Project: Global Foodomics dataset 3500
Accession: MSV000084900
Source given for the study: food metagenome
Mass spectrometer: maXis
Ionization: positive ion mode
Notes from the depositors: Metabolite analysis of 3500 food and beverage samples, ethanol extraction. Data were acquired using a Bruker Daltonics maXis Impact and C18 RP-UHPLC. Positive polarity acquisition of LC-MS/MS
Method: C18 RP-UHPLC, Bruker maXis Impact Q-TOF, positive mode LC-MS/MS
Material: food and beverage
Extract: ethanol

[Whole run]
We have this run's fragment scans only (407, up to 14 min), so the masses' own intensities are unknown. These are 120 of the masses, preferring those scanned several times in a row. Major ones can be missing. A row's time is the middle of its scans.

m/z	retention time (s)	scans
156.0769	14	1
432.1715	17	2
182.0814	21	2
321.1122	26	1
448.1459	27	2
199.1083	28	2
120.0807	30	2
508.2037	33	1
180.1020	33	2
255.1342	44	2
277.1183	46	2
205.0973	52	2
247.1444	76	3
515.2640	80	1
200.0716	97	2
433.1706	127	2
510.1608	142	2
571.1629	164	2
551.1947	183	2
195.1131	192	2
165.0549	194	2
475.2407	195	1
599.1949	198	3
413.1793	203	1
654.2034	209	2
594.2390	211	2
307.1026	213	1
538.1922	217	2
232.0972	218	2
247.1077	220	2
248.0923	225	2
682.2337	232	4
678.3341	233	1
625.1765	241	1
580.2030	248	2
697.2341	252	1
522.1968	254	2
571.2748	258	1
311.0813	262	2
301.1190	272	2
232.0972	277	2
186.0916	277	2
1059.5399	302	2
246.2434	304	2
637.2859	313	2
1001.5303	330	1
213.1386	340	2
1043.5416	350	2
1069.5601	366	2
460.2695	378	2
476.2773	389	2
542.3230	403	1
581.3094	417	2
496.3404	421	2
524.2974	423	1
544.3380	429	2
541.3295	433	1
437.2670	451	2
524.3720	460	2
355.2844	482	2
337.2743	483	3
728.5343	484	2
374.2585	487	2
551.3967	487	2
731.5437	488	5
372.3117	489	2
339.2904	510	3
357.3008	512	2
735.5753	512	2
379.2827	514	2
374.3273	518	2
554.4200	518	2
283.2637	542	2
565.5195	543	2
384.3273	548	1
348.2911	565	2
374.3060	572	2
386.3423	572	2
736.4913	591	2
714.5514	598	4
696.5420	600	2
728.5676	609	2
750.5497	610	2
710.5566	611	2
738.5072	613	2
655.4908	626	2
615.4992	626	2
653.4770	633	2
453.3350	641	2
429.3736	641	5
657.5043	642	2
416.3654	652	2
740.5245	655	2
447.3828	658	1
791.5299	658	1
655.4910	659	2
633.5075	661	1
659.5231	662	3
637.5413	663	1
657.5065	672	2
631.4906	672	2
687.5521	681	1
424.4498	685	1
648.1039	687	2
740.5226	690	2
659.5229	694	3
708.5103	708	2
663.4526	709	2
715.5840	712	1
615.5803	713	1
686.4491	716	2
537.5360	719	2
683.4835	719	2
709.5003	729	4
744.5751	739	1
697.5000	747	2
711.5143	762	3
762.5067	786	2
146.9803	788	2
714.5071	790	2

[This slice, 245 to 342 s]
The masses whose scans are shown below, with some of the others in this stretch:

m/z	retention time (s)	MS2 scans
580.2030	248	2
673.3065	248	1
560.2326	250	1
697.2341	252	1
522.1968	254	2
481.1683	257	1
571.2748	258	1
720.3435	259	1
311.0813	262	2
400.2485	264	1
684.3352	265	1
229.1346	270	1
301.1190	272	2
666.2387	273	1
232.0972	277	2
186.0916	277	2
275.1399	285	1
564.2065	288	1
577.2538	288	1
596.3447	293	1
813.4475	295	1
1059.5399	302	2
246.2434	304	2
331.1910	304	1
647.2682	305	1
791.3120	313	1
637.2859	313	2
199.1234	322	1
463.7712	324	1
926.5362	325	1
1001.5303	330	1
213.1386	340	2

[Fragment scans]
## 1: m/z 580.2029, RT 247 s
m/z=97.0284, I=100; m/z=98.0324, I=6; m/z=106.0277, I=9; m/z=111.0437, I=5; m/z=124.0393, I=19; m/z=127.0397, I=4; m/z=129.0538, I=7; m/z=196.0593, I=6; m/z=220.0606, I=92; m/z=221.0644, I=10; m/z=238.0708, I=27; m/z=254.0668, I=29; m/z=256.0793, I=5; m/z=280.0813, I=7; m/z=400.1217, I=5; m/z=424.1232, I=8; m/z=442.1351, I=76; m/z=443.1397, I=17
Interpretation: Likely formula C27H33NO13 ([M+H]+, ion C27H34NO13+). Confidence 0.85.
Fragment ions:
  m/z 442.1351 C19H24NO11+
  m/z 424.1232 C19H22NO10+
  m/z 280.0813 C13H14NO6+
  m/z 254.0668 C11H12NO6+
  m/z 238.0708 C11H12NO5+
  m/z 220.0606 C11H10NO4+
  m/z 129.0538 C6H9O3+
  m/z 127.0397 C6H7O3+
  m/z 124.0393 C6H6NO2+
  m/z 111.0437 C6H7O2+
  m/z 97.0284 C5H5O2+

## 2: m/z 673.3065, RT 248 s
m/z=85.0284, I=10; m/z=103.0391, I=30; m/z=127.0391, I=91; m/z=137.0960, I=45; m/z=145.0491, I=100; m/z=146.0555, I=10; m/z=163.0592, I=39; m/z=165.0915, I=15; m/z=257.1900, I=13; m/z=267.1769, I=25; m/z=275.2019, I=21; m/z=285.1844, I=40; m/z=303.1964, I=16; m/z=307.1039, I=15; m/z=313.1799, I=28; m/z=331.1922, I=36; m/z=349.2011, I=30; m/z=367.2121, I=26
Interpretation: Likely formula C32H48O15 ([M+H]+, ion C32H49O15+). Confidence 0.81.
Fragment ions:
  m/z 367.2121 C20H31O6+
  m/z 349.2011 C20H29O5+
  m/z 313.1799 C20H25O3+
  m/z 303.1964 C19H27O3+
  m/z 285.1844 C19H25O2+
  m/z 257.1900 C18H25O+
  m/z 165.0915 C10H13O2+
  m/z 163.0592 C6H11O5+
  m/z 145.0491 C6H9O4+
  m/z 137.0960 C9H13O+
  m/z 127.0391 C6H7O3+
  m/z 103.0391 C4H7O3+
  m/z 85.0284 C4H5O2+

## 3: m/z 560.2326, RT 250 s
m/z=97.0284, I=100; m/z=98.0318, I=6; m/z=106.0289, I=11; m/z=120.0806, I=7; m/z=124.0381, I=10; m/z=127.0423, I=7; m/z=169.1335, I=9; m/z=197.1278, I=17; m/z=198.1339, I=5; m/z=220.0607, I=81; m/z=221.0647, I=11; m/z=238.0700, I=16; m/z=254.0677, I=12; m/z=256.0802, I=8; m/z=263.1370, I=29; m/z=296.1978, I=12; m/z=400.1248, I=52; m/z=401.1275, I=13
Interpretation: Small ions: 169.1335 C9H17N2O+, 120.0806 C8H10N+, 97.0284 C5H5O2+.

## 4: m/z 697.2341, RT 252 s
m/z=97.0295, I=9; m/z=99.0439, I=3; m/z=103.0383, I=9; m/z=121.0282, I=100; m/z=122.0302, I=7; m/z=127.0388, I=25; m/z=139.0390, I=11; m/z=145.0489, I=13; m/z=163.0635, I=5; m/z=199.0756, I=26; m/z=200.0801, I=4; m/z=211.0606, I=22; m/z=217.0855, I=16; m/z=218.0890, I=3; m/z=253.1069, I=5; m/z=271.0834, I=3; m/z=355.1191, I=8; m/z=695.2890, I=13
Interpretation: Likely formula C32H40O17 ([M+H]+, ion C32H41O17+). Confidence 0.78.
Fragment ions:
  m/z 253.1069 C13H17O5+
  m/z 217.0855 C13H13O3+
  m/z 211.0606 C10H11O5+
  m/z 199.0756 C13H11O2+
  m/z 145.0489 C6H9O4+
  m/z 139.0390 C7H7O3+
  m/z 127.0388 C6H7O3+
  m/z 121.0282 C7H5O2+
  m/z 103.0383 C4H7O3+

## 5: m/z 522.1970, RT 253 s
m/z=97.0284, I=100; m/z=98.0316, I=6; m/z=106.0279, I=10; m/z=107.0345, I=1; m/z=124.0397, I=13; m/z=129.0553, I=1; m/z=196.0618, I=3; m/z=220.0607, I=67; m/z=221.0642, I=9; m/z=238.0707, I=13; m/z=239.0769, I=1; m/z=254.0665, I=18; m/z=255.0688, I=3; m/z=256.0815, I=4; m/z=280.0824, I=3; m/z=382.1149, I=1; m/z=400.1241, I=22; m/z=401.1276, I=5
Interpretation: Likely formula C25H31NO11 ([M+H]+, ion C25H32NO11+). Confidence 0.96.
Fragment ions:
  m/z 400.1241 C17H22NO10+
  m/z 254.0665 C11H12NO6+
  m/z 238.0707 C11H12NO5+
  m/z 220.0607 C11H10NO4+
  m/z 124.0397 C6H6NO2+
  m/z 106.0279 C6H4NO+
  m/z 97.0284 C5H5O2+
Chance of each structure for C25H31NO11 [M+H]+:
  O=C(OCC1(O)COC(OC2C(OCCc3ccccc3)OC(CO)C(O)C2O)C1O)c1cccnc1 (in silico) (0.17)
  none of these (0.83)

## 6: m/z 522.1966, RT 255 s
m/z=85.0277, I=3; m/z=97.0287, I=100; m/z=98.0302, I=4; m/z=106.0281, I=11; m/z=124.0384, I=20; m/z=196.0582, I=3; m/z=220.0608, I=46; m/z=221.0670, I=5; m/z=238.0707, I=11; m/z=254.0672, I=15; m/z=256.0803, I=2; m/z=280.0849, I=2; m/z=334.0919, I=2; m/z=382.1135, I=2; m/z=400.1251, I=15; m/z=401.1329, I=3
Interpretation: Likely formula C25H31NO11 ([M+H]+, ion C25H32NO11+). Confidence 0.96. Likely class: Organooxygen compounds.
Fragment ions:
  m/z 400.1251 C17H22NO10+
  m/z 238.0707 C11H12NO5+
  m/z 220.0608 C11H10NO4+
  m/z 124.0384 C6H6NO2+
  m/z 106.0281 C6H4NO+
  m/z 97.0287 C5H5O2+
Chance of each structure for C25H31NO11 [M+H]+:
  O=C(OCC1(O)COC(OC2C(OCCc3ccccc3)OC(CO)C(O)C2O)C1O)c1cccnc1 (in silico) (0.17)
  none of these (0.83)

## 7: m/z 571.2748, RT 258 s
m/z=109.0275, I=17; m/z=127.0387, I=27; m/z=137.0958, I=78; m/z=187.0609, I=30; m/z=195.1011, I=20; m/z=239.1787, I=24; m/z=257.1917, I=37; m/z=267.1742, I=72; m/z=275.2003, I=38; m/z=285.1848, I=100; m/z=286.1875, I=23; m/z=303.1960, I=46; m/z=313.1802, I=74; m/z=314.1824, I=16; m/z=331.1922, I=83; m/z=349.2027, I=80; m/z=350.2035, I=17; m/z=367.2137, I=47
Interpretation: Likely formula C28H42O12 ([M+H]+, ion C28H43O12+). Confidence 0.95.
Fragment ions:
  m/z 313.1802 C20H25O3+
  m/z 303.1960 C19H27O3+
  m/z 285.1848 C19H25O2+
  m/z 275.2003 C18H27O2+
  m/z 267.1742 C19H23O+
  m/z 239.1787 C18H23+
  m/z 195.1011 C11H15O3+
  m/z 187.0609 C8H11O5+
  m/z 137.0958 C9H13O+
  m/z 127.0387 C6H7O3+
  m/z 109.0275 C6H5O2+

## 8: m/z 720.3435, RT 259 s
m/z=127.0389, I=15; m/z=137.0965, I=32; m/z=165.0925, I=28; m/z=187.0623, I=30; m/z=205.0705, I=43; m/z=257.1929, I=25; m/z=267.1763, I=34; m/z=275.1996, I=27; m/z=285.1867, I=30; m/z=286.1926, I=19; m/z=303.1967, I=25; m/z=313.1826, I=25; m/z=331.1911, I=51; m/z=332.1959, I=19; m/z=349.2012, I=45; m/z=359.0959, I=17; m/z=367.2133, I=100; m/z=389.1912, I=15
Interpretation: Small ions: 137.0965 C9H13O+, 127.0389 C6H7O3+.

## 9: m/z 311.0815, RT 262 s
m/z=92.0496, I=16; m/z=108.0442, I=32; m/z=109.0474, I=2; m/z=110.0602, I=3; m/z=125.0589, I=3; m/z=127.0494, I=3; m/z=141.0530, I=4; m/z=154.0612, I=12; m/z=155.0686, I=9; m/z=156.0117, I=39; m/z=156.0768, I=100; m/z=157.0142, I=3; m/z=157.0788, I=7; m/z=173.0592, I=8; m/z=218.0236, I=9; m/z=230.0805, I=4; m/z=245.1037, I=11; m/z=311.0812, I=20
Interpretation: Likely Sulfadimethoxine, COc1cc(NS(=O)(=O)c2ccc(N)cc2)nc(OC)n1 (C12H14N4O4S, [M+H]+). Confidence 0.79. Likely class: Benzene and substituted derivatives.
Fragment ions:
  m/z 311.0812 C12H15N4O4S+ precursor
  m/z 245.1037 C12H13N4O2+
  m/z 218.0236 C6H8N3O4S+ (piece *S(=O)(=O)Nc1cc(OC)nc(OC)n1)
  m/z 156.0768 C6H10N3O2+ (piece *Nc1cc(OC)nc(OC)n1)
  m/z 156.0117 C6H6NO2S+ (piece *S(=O)(=O)c1ccc(N)cc1)
  m/z 154.0612 C6H8N3O2+ (piece *Nc1cc(OC)nc(OC)n1)
  m/z 108.0442 C6H6NO+
  m/z 92.0496 C6H6N+ (piece *c1ccc(N)cc1)
Chance of each structure for C12H14N4O4S [M+H]+:
  Sulfadimethoxine, COc1cc(NS(=O)(=O)c2ccc(N)cc2)nc(OC)n1 (0.79)
  sulphamoprine, COc1cc(OC)nc(NS(=O)(=O)c2ccc(N)cc2)n1 (0.09)
  Sulfadoxine, COc1ncnc(NS(=O)(=O)c2ccc(N)cc2)c1OC (0.05)
  none of these (0.07)

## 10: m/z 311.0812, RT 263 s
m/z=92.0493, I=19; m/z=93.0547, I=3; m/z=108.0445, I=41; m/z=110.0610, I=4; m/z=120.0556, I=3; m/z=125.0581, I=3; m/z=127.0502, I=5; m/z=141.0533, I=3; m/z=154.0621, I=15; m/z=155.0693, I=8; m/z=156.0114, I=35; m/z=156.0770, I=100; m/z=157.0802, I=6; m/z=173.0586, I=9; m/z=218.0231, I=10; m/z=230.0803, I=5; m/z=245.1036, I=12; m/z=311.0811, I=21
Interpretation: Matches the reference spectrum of Sulfadimethoxine. Formula C12H14N4O4S, ion [M+H]+, structure COc1cc(NS(=O)(=O)c2ccc(N)cc2)nc(OC)n1. The isomer Sulfadoxine (COc1ncnc(NS(=O)(=O)c2ccc(N)cc2)c1OC) fits about as well.
Fragment ions:
  m/z 311.0811 C12H15N4O4S+ precursor
  m/z 245.1036 C12H13N4O2+
  m/z 218.0231 C6H8N3O4S+
  m/z 156.0770 C6H10N3O2+
  m/z 156.0114 C6H6NO2S+
  m/z 154.0621 C8H10O3+•
  m/z 127.0502 C5H7N2O2+
  m/z 110.0610 C6H8NO+
  m/z 108.0445 C6H6NO+
  m/z 92.0493 C6H6N+

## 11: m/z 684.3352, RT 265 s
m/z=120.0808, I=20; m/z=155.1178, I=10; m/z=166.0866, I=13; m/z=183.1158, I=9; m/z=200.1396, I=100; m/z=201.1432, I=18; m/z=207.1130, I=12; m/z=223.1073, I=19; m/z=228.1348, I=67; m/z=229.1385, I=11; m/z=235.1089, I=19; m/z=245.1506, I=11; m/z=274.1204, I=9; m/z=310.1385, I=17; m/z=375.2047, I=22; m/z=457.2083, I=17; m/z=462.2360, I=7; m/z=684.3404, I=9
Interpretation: Small ions: 166.0866 C9H12NO2+, 155.1178 C8H15N2O+, 120.0808 C8H10N+.

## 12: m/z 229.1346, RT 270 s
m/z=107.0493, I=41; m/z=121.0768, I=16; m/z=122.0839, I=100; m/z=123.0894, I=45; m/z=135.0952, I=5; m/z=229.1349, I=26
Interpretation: Likely formula C14H16N2O ([M+H]+, ion C14H17N2O+). Confidence 1.00.
Fragment ions:
  m/z 229.1349 C14H17N2O+ precursor
  m/z 122.0839 C7H10N2+•
  m/z 121.0768 C7H9N2+
  m/z 107.0493 C7H7O+

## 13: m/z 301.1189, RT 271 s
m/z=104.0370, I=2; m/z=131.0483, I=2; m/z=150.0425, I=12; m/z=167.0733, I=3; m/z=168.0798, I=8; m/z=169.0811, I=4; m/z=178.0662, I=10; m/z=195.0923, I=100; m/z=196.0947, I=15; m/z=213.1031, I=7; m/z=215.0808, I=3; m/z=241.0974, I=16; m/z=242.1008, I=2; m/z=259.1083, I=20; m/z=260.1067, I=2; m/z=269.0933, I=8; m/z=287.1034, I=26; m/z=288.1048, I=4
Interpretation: Likely formula C16H16N2O4 ([M+H]+, ion C16H17N2O4+). Confidence 1.00.
Fragment ions:
  m/z 287.1034 C15H15N2O4+
  m/z 259.1083 C14H15N2O3+
  m/z 241.0974 C14H13N2O2+
  m/z 213.1031 C13H13N2O+
  m/z 195.0923 C13H11N2+
  m/z 168.0798 C12H10N+
  m/z 150.0425 C7H6N2O2+•
Chance of each structure for C16H16N2O4 [M+H]+:
  COC(=O)c1ccc(NC(Cc2ccccc2)C(=O)O)cn1 (in silico) (0.22)
  none of these (0.78)

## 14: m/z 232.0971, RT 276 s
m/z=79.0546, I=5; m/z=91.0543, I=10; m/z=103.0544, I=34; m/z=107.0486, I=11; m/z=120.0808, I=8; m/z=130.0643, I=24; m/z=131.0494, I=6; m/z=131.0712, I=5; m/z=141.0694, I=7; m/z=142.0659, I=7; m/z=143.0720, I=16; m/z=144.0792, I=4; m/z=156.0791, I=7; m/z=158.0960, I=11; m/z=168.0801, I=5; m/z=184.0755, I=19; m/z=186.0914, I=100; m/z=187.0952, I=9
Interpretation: Likely formula C13H13NO3 ([M+H]+, ion C13H14NO3+). Confidence 0.92. Likely class: Carboxylic acids and derivatives.
Fragment ions:
  m/z 186.0914 C12H12NO+
  m/z 184.0755 C12H10NO+
  m/z 168.0801 C12H10N+
  m/z 158.0960 C11H12N+
  m/z 143.0720 C10H9N+•
  m/z 142.0659 C10H8N+
  m/z 141.0694 C11H9+
  m/z 131.0494 C9H7O+
  m/z 130.0643 C9H8N+
  m/z 120.0808 C8H10N+
  m/z 107.0486 C7H7O+
  m/z 103.0544 C8H7+
  m/z 91.0543 C7H7+
  m/z 79.0546 C6H7+
Chance of each structure for C13H13NO3 [M+H]+:
  2-(furan-2-ylamino)-3-phenylpropanoic acid, O=C(O)C(Cc1ccccc1)Nc1ccco1 (0.14)
  O=C(O)C(Cc1ccccc1)N1CC=CC1=O (in silico) (0.14)
  2-(but-3-ynoylamino)-3-phenylpropanoic acid, C#CCC(=O)NC(Cc1ccccc1)C(=O)O (0.03)
  none of these (0.69)

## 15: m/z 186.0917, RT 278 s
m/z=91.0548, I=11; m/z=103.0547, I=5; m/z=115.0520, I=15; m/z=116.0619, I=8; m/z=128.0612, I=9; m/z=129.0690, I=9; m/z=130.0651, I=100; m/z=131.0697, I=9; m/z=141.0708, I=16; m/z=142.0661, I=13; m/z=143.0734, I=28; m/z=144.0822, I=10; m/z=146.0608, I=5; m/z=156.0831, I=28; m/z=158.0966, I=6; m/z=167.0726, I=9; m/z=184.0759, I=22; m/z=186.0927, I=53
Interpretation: Likely formula C12H11NO ([M+H]+, ion C12H12NO+). Confidence 0.86.
Fragment ions:
  m/z 186.0927 C12H12NO+ precursor
  m/z 158.0966 C11H12N+
  m/z 146.0608 C9H8NO+
  m/z 143.0734 C10H9N+•
  m/z 142.0661 C10H8N+
  m/z 141.0708 C11H9+
  m/z 130.0651 C9H8N+
  m/z 129.0690 C10H9+
  m/z 103.0547 C8H7+
  m/z 91.0548 C7H7+

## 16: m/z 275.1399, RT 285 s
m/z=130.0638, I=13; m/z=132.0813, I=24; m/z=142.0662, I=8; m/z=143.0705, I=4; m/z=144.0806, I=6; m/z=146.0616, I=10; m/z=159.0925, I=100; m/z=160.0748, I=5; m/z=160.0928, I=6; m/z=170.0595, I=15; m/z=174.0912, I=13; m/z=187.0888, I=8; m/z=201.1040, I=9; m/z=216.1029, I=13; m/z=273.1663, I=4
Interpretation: [M+H]+ of C15H18N2O3; best candidate, uncertain: ethyl (2S)-2-acetamido-3-(1H-indol-3-yl)propanoate, CCOC(=O)C(Cc1c[nH]c2ccccc12)NC(C)=O. Confidence 0.55. Likely class: Carboxylic acids and derivatives.
Fragment ions:
  m/z 174.0912 C11H12NO+
  m/z 170.0595 C11H8NO+
  m/z 160.0748 C10H10NO+
  m/z 159.0925 C10H11N2+
  m/z 144.0806 C10H10N+
  m/z 143.0705 C7H11O3+
  m/z 132.0813 C9H10N+
Chance of each structure for C15H18N2O3 [M+H]+:
  ethyl (2S)-2-acetamido-3-(1H-indol-3-yl)propanoate, CCOC(=O)C(Cc1c[nH]c2ccccc12)NC(C)=O (0.55)
  none of these (0.45)

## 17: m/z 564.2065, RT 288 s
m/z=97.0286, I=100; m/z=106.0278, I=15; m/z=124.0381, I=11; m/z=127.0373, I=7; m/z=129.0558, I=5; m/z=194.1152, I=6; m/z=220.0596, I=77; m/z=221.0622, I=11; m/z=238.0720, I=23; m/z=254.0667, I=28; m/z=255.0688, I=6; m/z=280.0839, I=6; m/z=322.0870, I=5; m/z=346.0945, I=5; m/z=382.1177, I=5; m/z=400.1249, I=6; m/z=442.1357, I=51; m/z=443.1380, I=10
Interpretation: Best ion formula, uncertain: C27H34NO12+. Confidence 0.62.
Fragment ions:
  m/z 442.1357 C19H24NO11+
  m/z 400.1249 C17H22NO10+
  m/z 254.0667 C11H12NO6+
  m/z 220.0596 C11H10NO4+
  m/z 106.0278 C6H4NO+
  m/z 97.0286 C5H5O2+

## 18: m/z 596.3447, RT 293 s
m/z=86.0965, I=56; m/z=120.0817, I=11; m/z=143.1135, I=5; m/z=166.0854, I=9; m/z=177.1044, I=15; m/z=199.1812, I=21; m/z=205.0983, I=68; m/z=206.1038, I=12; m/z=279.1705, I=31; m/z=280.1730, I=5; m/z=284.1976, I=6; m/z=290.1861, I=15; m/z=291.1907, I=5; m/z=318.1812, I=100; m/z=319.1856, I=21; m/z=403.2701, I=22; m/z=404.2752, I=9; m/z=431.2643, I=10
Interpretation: Likely formula C32H45N5O6 ([M+H]+, ion C32H46N5O6+). Confidence 0.99. Likely class: Polypeptides.
Fragment ions:
  m/z 431.2643 C23H35N4O4+
  m/z 403.2701 C22H35N4O3+
  m/z 318.1812 C17H24N3O3+
  m/z 290.1861 C16H24N3O2+
  m/z 284.1976 C14H26N3O3+
  m/z 279.1705 C15H23N2O3+
  m/z 199.1812 C11H23N2O+
  m/z 166.0854 C9H12NO2+
  m/z 120.0817 C8H10N+
  m/z 86.0965 C5H12N+

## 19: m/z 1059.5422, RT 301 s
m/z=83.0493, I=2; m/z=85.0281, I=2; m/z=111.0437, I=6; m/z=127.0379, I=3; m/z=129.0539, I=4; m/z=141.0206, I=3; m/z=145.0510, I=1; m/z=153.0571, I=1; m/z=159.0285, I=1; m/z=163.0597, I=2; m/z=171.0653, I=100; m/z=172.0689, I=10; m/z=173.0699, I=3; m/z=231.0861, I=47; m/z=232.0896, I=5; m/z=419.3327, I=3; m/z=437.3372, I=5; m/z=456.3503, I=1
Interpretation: The ion is C52H83O22+. Confidence 0.99. Likely class: Prenol lipids.
Fragment ions:
  m/z 231.0861 C10H15O6+
  m/z 171.0653 C8H11O4+
  m/z 111.0437 C6H7O2+

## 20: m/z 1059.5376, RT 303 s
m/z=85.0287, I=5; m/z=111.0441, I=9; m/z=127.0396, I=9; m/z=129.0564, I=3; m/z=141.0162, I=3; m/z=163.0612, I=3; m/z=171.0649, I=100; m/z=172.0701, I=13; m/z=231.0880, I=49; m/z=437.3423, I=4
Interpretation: The ion is C52H83O22+. Confidence 0.99. Likely class: Prenol lipids.
Fragment ions:
  m/z 437.3423 C30H45O2+
  m/z 171.0649 C8H11O4+
  m/z 127.0396 C6H7O3+
  m/z 111.0441 C6H7O2+
  m/z 85.0287 C4H5O2+

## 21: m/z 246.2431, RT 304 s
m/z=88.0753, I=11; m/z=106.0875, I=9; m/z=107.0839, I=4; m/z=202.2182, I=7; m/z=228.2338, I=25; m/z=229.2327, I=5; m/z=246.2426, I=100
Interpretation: The ion is C14H32NO2+. A better scan would help confirm this.

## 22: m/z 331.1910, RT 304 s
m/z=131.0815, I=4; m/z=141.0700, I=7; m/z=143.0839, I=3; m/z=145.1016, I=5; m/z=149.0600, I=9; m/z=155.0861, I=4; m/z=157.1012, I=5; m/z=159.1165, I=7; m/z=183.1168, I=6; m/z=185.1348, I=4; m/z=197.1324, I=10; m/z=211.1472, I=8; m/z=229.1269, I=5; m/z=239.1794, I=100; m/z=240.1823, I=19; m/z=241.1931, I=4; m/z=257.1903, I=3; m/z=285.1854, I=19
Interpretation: The ion is C20H27O4+. Confidence 1.00.
Fragment ions:
  m/z 285.1854 C19H25O2+
  m/z 239.1794 C18H23+
  m/z 211.1472 C16H19+
  m/z 197.1324 C15H17+
  m/z 183.1168 C14H15+
  m/z 159.1165 C12H15+
  m/z 157.1012 C12H13+
  m/z 155.0861 C12H11+
  m/z 149.0600 C9H9O2+
  m/z 145.1016 C11H13+
  m/z 141.0700 C11H9+

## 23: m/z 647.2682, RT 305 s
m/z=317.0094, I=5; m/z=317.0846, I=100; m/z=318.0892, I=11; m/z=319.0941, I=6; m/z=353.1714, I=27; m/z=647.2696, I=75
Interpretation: Likely formula C31H44O13 ([M+Na]+, ion C31H44NaO13+). Confidence 0.72.
Fragment ions:
  m/z 647.2696 C31H44NaO13+ precursor
  m/z 353.1714 C20H26NaO4+
  m/z 319.0941 C18H16NaO4+
  m/z 317.0846 C11H18NaO9+

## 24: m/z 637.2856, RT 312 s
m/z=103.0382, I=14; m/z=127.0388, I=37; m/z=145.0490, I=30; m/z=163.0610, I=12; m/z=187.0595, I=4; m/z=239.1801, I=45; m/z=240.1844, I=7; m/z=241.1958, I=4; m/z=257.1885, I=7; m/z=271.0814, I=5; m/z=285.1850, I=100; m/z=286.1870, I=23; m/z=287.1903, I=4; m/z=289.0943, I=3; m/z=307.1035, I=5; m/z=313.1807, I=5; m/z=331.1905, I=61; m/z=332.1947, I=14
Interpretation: The ion is C32H45O13+. Confidence 0.95.
Fragment ions:
  m/z 331.1905 C20H27O4+
  m/z 313.1807 C20H25O3+
  m/z 285.1850 C19H25O2+
  m/z 271.0814 C12H15O7+
  m/z 241.1958 C18H25+
  m/z 239.1801 C18H23+
  m/z 163.0610 C6H11O5+
  m/z 145.0490 C6H9O4+
  m/z 127.0388 C6H7O3+
  m/z 103.0382 C4H7O3+

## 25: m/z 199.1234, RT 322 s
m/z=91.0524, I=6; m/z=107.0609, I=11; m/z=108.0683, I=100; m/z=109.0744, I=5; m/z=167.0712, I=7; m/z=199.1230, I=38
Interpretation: Likely formula C13H14N2 ([M+H]+, ion C13H15N2+). Confidence 1.00.
Fragment ions:
  m/z 199.1230 C13H15N2+ precursor
  m/z 108.0683 C6H8N2+•
  m/z 107.0609 C6H7N2+

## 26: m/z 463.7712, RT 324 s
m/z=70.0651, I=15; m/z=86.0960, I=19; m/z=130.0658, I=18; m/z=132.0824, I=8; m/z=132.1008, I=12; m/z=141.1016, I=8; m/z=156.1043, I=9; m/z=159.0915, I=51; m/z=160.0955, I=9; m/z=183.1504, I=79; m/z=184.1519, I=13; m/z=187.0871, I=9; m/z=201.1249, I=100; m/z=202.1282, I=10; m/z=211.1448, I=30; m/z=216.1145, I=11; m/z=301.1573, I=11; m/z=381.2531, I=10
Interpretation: Small ions: 159.0915 C10H11N2+, 86.0960 C5H12N+, 70.0651 C4H8N+.

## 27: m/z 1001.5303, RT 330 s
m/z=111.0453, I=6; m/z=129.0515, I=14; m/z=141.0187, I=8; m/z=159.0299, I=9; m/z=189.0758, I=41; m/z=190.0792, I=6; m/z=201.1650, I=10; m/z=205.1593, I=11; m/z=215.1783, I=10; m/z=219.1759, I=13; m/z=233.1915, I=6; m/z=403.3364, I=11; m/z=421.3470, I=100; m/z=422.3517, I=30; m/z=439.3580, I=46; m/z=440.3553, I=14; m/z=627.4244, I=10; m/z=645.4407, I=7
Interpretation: Likely formula C50H80O20 ([M+H]+, ion C50H81O20+). Confidence 0.96.
Fragment ions:
  m/z 645.4407 C31H65O13+
  m/z 627.4244 C38H59O7+
  m/z 439.3580 C30H47O2+
  m/z 421.3470 C30H45O+
  m/z 403.3364 C30H43+
  m/z 205.1593 C14H21O+
  m/z 189.0758 C8H13O5+
  m/z 141.0187 C6H5O4+

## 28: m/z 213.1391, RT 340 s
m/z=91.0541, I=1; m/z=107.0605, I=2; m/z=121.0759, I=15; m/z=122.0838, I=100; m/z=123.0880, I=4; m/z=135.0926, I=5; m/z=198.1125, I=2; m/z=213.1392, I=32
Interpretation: Likely formula C14H16N2 ([M+H]+, ion C14H17N2+). Confidence 1.00.
Fragment ions:
  m/z 213.1392 C14H17N2+ precursor
  m/z 135.0926 C8H11N2+
  m/z 122.0838 C7H10N2+•
  m/z 121.0759 C7H9N2+
Chance of each structure for C14H16N2 [M+H]+:
  3,5-dimethyl-2-(2-phenylethyl)pyrazine, Cc1cnc(CCc2ccccc2)c(C)n1 (0.09)
  2,5-dimethyl-3-(2-phenylethyl)pyrazine, Cc1cnc(C)c(CCc2ccccc2)n1 (in silico) (0.03)
  none of these (0.88)

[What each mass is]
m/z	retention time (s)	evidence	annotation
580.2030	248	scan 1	probably C27H33NO13 [M+H]+
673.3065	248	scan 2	probably C32H48O15 [M+H]+
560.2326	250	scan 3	unknown
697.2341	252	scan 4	probably C32H40O17 [M+H]+
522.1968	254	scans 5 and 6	probably C25H31NO11 [M+H]+
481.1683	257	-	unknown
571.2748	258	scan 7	probably C28H42O12 [M+H]+
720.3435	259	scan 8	unknown
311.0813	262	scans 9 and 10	likely Sulfadimethoxine, C12H14N4O4S [M+H]+, often an added standard
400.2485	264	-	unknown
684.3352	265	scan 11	unknown
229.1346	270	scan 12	probably C14H16N2O [M+H]+
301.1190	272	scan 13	probably C16H16N2O4 [M+H]+
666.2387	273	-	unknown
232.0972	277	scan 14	probably C13H13NO3 [M+H]+
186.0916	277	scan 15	probably C12H11NO [M+H]+
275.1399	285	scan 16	tentatively ethyl (2S)-2-acetamido-3-(1H-indol-3-yl)propanoate, C15H18N2O3 [M+H]+
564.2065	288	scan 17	tentatively C27H34NO12+
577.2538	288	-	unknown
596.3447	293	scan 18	probably C32H45N5O6 [M+H]+
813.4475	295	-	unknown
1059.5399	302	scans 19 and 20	C52H83O22+
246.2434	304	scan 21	probably C14H32NO2+
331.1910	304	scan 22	C20H27O4+
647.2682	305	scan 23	probably C31H44O13 [M+Na]+
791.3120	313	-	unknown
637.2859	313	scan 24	C32H45O13+
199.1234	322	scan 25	probably C13H14N2 [M+H]+
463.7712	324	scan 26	unknown
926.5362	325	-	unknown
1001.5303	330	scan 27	probably C50H80O20 [M+H]+
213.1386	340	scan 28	probably C14H16N2 [M+H]+